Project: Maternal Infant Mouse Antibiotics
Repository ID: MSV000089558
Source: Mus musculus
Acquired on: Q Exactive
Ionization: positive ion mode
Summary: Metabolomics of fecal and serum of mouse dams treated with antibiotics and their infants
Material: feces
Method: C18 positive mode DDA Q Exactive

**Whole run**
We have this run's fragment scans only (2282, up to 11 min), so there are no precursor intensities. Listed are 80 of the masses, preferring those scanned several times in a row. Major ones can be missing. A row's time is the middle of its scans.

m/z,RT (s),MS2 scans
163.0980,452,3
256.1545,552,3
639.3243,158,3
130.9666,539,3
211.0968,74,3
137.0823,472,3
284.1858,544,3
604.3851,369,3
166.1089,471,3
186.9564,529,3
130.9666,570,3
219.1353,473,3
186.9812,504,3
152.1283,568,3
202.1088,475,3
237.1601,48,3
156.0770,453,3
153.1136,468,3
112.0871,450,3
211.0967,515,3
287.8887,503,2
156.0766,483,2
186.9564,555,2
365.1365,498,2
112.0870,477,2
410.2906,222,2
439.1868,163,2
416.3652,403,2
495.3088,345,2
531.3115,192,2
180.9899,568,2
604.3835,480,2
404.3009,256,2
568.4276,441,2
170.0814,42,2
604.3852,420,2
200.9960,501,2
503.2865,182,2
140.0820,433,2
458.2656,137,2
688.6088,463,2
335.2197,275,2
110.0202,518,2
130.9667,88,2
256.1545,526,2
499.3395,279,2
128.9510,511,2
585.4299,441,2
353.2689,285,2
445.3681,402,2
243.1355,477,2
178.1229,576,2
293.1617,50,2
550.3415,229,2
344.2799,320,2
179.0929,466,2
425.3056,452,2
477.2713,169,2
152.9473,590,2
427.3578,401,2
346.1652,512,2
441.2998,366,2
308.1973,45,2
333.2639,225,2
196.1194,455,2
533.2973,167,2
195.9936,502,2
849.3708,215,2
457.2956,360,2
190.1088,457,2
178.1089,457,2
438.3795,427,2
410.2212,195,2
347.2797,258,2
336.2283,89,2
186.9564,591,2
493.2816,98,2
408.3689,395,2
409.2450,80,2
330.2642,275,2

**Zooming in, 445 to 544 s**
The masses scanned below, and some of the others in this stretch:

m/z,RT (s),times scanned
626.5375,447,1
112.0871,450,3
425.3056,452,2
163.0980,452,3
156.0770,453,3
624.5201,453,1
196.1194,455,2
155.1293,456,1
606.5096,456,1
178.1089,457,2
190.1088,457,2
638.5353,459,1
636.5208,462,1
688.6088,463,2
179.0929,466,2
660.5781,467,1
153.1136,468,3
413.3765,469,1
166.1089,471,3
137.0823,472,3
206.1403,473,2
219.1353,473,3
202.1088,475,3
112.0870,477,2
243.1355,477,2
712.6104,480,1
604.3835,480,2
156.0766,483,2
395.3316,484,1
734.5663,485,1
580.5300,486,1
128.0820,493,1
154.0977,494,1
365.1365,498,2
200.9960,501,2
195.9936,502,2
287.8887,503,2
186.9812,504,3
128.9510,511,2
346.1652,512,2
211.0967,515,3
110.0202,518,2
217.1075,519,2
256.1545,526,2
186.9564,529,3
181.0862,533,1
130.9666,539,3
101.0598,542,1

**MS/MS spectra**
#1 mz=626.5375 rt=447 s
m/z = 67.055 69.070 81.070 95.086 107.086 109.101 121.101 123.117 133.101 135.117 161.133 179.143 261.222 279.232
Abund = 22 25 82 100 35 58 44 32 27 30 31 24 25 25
C37H72NO6+; most likely C37H68O6 as [M+NH4]+. No structure assigned. (p = 0.95).
Assigned peaks:
279.232 C18H31O2+
261.222 C18H29O+
179.143 C12H19O+
161.133 C12H17+
135.117 C10H15+
133.101 C10H13+
123.117 C9H15+
109.101 C8H13+
107.086 C8H11+
95.086 C7H11+
81.070 C6H9+
69.070 C5H9+
67.055 C5H7+
Structure candidates for C37H68O6 [M+NH4]+, most likely first:
CCCCCCC(O)CC=CCCCCCCCC(=O)OCOC(=O)CCCCCCCC=CCC(O)CCCCCC: 9%
CCCCCC=CCC(O)CCCCCCCCC(=O)OCOC(=O)CCCCCCCCC(O)CC=CCCCCC: 5%
other: 86%

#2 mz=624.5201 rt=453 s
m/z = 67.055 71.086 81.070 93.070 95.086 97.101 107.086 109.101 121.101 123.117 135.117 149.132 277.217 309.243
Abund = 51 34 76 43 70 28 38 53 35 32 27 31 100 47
C37H70NO6+; most likely C37H66O6 as [M+NH4]+. No structure assigned. (p = 0.72).
Assigned peaks:
309.243 C19H33O3+
277.217 C18H29O2+
149.132 C11H17+
135.117 C10H15+
123.117 C9H15+
109.101 C8H13+
107.086 C8H11+
97.101 C7H13+
95.086 C7H11+
93.070 C7H9+
81.070 C6H9+
71.086 C5H11+
67.055 C5H7+

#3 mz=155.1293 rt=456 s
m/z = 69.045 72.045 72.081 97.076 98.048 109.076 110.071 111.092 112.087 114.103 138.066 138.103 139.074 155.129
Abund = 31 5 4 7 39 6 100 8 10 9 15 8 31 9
Ion formula C7H15N4+; adduct and structure open. (p = 0.99).
Assigned peaks:
155.129 precursor
138.103 C7H12N3+ loss of NH3
114.103 C5H12N3+ loss of C2H3N
112.087 C5H10N3+ loss of C2H5N
111.092 C6H11N2+ loss of CH4N2
110.071 C5H8N3+ loss of C2H7N
109.076 C6H9N2+ loss of CH6N2
97.076 C5H9N2+ loss of C2H6N2
69.045 C3H5N2+ loss of C4H10N2

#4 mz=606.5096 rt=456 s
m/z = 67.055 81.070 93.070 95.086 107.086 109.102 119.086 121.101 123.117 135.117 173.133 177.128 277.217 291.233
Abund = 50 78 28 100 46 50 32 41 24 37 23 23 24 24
C37H68NO5+; most likely C37H64O5 as [M+NH4]+. No structure assigned. (p = 0.73).
Assigned peaks:
291.233 C19H31O2+
277.217 C18H29O2+
177.128 C12H17O+
173.133 C13H17+
135.117 C10H15+
123.117 C9H15+
119.086 C9H11+
109.102 C8H13+
107.086 C8H11+
95.086 C7H11+
93.070 C7H9+
81.070 C6H9+
67.055 C5H7+

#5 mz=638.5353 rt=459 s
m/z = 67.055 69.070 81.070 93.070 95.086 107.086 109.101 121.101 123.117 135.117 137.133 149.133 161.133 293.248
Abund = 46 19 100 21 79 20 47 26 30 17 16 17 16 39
C38H72NO6+; most likely C38H68O6 as [M+NH4]+. No structure assigned. (p = 0.93).
Assigned peaks:
293.248 C19H33O2+
161.133 C12H17+
149.133 C11H17+
137.133 C10H17+
135.117 C10H15+
123.117 C9H15+
109.101 C8H13+
107.086 C8H11+
95.086 C7H11+
93.070 C7H9+
81.070 C6H9+
69.070 C5H9+
67.055 C5H7+

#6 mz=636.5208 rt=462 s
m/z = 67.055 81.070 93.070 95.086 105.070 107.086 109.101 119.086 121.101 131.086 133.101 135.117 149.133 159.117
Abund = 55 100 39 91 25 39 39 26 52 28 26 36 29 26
C38H70NO6+; most likely C38H66O6 as [M+NH4]+. No structure assigned. (p = 0.85).
Assigned peaks:
159.117 C12H15+
149.133 C11H17+
135.117 C10H15+
133.101 C10H13+
131.086 C10H11+
119.086 C9H11+
109.101 C8H13+
107.086 C8H11+
105.070 C8H9+
95.086 C7H11+
93.070 C7H9+
81.070 C6H9+
67.055 C5H7+

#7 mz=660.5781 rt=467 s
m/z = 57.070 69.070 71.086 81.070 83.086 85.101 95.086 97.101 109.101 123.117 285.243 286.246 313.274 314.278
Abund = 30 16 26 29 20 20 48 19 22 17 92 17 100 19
C38H78NO7+; most likely C38H74O7 as [M+NH4]+. No structure assigned. (p = 0.95). Class: Glycerolipids.
Assigned peaks:
313.274 C19H37O3+
285.243 C17H33O3+
123.117 C9H15+
109.101 C8H13+
97.101 C7H13+
95.086 C7H11+
85.101 C6H13+
83.086 C6H11+
81.070 C6H9+
71.086 C5H11+
69.070 C5H9+
57.070 C4H9+

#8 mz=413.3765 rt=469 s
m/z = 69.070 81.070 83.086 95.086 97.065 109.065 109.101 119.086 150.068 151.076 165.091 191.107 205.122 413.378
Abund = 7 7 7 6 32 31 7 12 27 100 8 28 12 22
Small ions: 165.091 C10H13O2+, 151.076 C9H11O2+, 119.086 C9H11+, 109.101 C8H13+, 109.065 C7H9O+, 97.065 C6H9O+, 95.086 C7H11+, 83.086 C6H11+, 81.070 C6H9+, 69.070 C5H9+.

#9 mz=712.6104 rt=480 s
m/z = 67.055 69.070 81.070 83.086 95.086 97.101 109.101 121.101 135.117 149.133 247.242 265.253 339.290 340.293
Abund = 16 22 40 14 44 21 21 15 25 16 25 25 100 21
C42H82NO7+; most likely C42H78O7 as [M+NH4]+. No structure assigned. (p = 0.75).
Assigned peaks:
339.290 C21H39O3+
265.253 C18H33O+
247.242 C18H31+
149.133 C11H17+
135.117 C10H15+
109.101 C8H13+
97.101 C7H13+
95.086 C7H11+
83.086 C6H11+
81.070 C6H9+
69.070 C5H9+
67.055 C5H7+
Structure candidates for C42H78O7 [M+NH4]+, most likely first:
CCCCCCCCC=CCCCCCCCC(=O)OCC(CO)OC(CO)COC(=O)CCCCCCCC=CCCCCCCCC: 7%
CCCCCCCCC=CCCCCCCCC(=O)OCC(O)COCC(O)COC(=O)CCCCCCCC=CCCCCCCCC: 6%
other: 87%

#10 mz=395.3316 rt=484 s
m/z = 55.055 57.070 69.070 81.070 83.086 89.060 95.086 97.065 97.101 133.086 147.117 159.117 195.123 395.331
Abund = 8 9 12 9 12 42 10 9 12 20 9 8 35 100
Small ions: 159.117 C12H15+, 147.117 C11H15+, 133.086 C6H13O3+, 97.101 C7H13+, 97.065 C6H9O+, 95.086 C7H11+, 89.060 C4H9O2+, 83.086 C6H11+, 81.070 C6H9+, 69.070 C5H9+, 57.070 C4H9+, 55.055 C4H7+.

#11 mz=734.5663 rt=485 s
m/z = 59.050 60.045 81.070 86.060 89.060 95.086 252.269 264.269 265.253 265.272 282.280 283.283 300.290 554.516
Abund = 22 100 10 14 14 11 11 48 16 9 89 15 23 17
Small ions: 95.086 C7H11+, 89.060 C4H9O2+, 86.060 C4H8NO+, 81.070 C6H9+, 60.045 C2H6NO+, 59.050 C3H7O+.

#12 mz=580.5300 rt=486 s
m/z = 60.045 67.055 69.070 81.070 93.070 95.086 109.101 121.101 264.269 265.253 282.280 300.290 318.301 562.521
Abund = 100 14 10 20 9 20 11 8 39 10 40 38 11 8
C36H70NO4+; most likely C36H69NO4 as [M+H]+. No structure assigned. (p = 0.97).
Assigned peaks:
562.521 C36H68NO3+ loss of H2O
318.301 C18H40NO3+
300.290 C18H38NO2+
282.280 C18H36NO+
265.253 C18H33O+
264.269 C18H34N+
109.101 C8H13+
95.086 C7H11+
93.070 C7H9+
81.070 C6H9+
69.070 C5H9+
67.055 C5H7+
60.045 C2H6NO+

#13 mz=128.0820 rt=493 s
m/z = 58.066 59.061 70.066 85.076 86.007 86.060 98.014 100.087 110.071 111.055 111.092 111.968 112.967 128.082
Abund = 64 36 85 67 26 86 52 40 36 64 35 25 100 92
Tentative composition C5H10N3O+. (p = 0.58).
Assigned peaks:
128.082 precursor
111.055 C5H7N2O+ loss of NH3
110.071 C5H8N3+ loss of H2O
100.087 C4H10N3+ loss of CO
86.060 C4H8NO+ loss of CH2N2
85.076 C4H9N2+ loss of HNCO
70.066 C4H8N+ loss of CH2N2O
59.061 C2H7N2+ loss of C3H3NO
58.066 C3H8N+ loss of C2H2N2O

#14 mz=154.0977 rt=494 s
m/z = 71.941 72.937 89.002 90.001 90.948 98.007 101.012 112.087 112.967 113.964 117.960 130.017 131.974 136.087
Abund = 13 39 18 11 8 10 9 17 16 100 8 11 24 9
C7H12N3O+; most likely C7H11N3O as [M+H]+. No structure assigned.

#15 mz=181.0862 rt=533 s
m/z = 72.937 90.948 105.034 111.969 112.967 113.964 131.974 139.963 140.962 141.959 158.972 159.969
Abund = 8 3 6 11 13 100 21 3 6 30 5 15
Tentative composition C10H13O3+. Much of the strong signal is not assigned to this ion.

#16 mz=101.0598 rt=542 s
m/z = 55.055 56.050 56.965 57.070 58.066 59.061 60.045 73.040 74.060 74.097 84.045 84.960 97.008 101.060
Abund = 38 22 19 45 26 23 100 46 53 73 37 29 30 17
Losses from the precursor: CO2 to 57.070, CH2O2 to 55.055. Small ions: 73.040 C2H5N2O+, 60.045 C2H6NO+, 59.061 C2H7N2+, 57.070 C4H9+, 56.050 C3H6N+.

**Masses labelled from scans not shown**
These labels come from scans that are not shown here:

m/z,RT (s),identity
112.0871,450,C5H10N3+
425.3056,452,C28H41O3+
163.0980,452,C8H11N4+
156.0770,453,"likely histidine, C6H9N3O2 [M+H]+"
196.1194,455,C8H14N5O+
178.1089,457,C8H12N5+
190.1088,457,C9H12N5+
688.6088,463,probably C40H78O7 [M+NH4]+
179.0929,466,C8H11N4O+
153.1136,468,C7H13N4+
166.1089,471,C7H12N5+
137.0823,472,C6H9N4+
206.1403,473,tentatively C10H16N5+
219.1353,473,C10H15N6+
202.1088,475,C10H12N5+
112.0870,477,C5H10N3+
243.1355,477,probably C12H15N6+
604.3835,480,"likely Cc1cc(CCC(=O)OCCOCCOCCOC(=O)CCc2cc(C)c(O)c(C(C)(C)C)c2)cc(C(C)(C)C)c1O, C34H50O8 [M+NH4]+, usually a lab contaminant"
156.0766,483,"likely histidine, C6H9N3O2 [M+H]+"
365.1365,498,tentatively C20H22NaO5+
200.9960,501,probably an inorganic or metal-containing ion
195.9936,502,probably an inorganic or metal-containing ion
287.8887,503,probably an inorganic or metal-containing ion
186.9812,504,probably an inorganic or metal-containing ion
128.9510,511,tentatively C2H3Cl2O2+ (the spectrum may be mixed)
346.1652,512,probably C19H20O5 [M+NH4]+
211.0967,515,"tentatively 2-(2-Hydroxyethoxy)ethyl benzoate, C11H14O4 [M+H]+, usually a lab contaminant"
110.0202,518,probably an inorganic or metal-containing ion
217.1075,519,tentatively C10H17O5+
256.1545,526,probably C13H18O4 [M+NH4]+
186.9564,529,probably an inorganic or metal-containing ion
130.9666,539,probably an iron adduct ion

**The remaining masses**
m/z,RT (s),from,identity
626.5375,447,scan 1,probably C37H68O6 [M+NH4]+
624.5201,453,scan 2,probably C37H66O6 [M+NH4]+
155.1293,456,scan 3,C7H15N4+
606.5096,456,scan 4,probably C37H64O5 [M+NH4]+
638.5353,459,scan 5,probably C38H68O6 [M+NH4]+
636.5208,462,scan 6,probably C38H66O6 [M+NH4]+
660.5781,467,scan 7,probably C38H74O7 [M+NH4]+
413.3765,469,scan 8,unknown
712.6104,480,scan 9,probably C42H78O7 [M+NH4]+
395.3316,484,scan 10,unknown
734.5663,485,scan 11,unknown
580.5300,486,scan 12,probably C36H69NO4 [M+H]+
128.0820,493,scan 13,tentatively C5H10N3O+
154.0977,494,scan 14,probably C7H11N3O [M+H]+
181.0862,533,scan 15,tentatively C10H13O3+ (the spectrum may be mixed)
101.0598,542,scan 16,unknown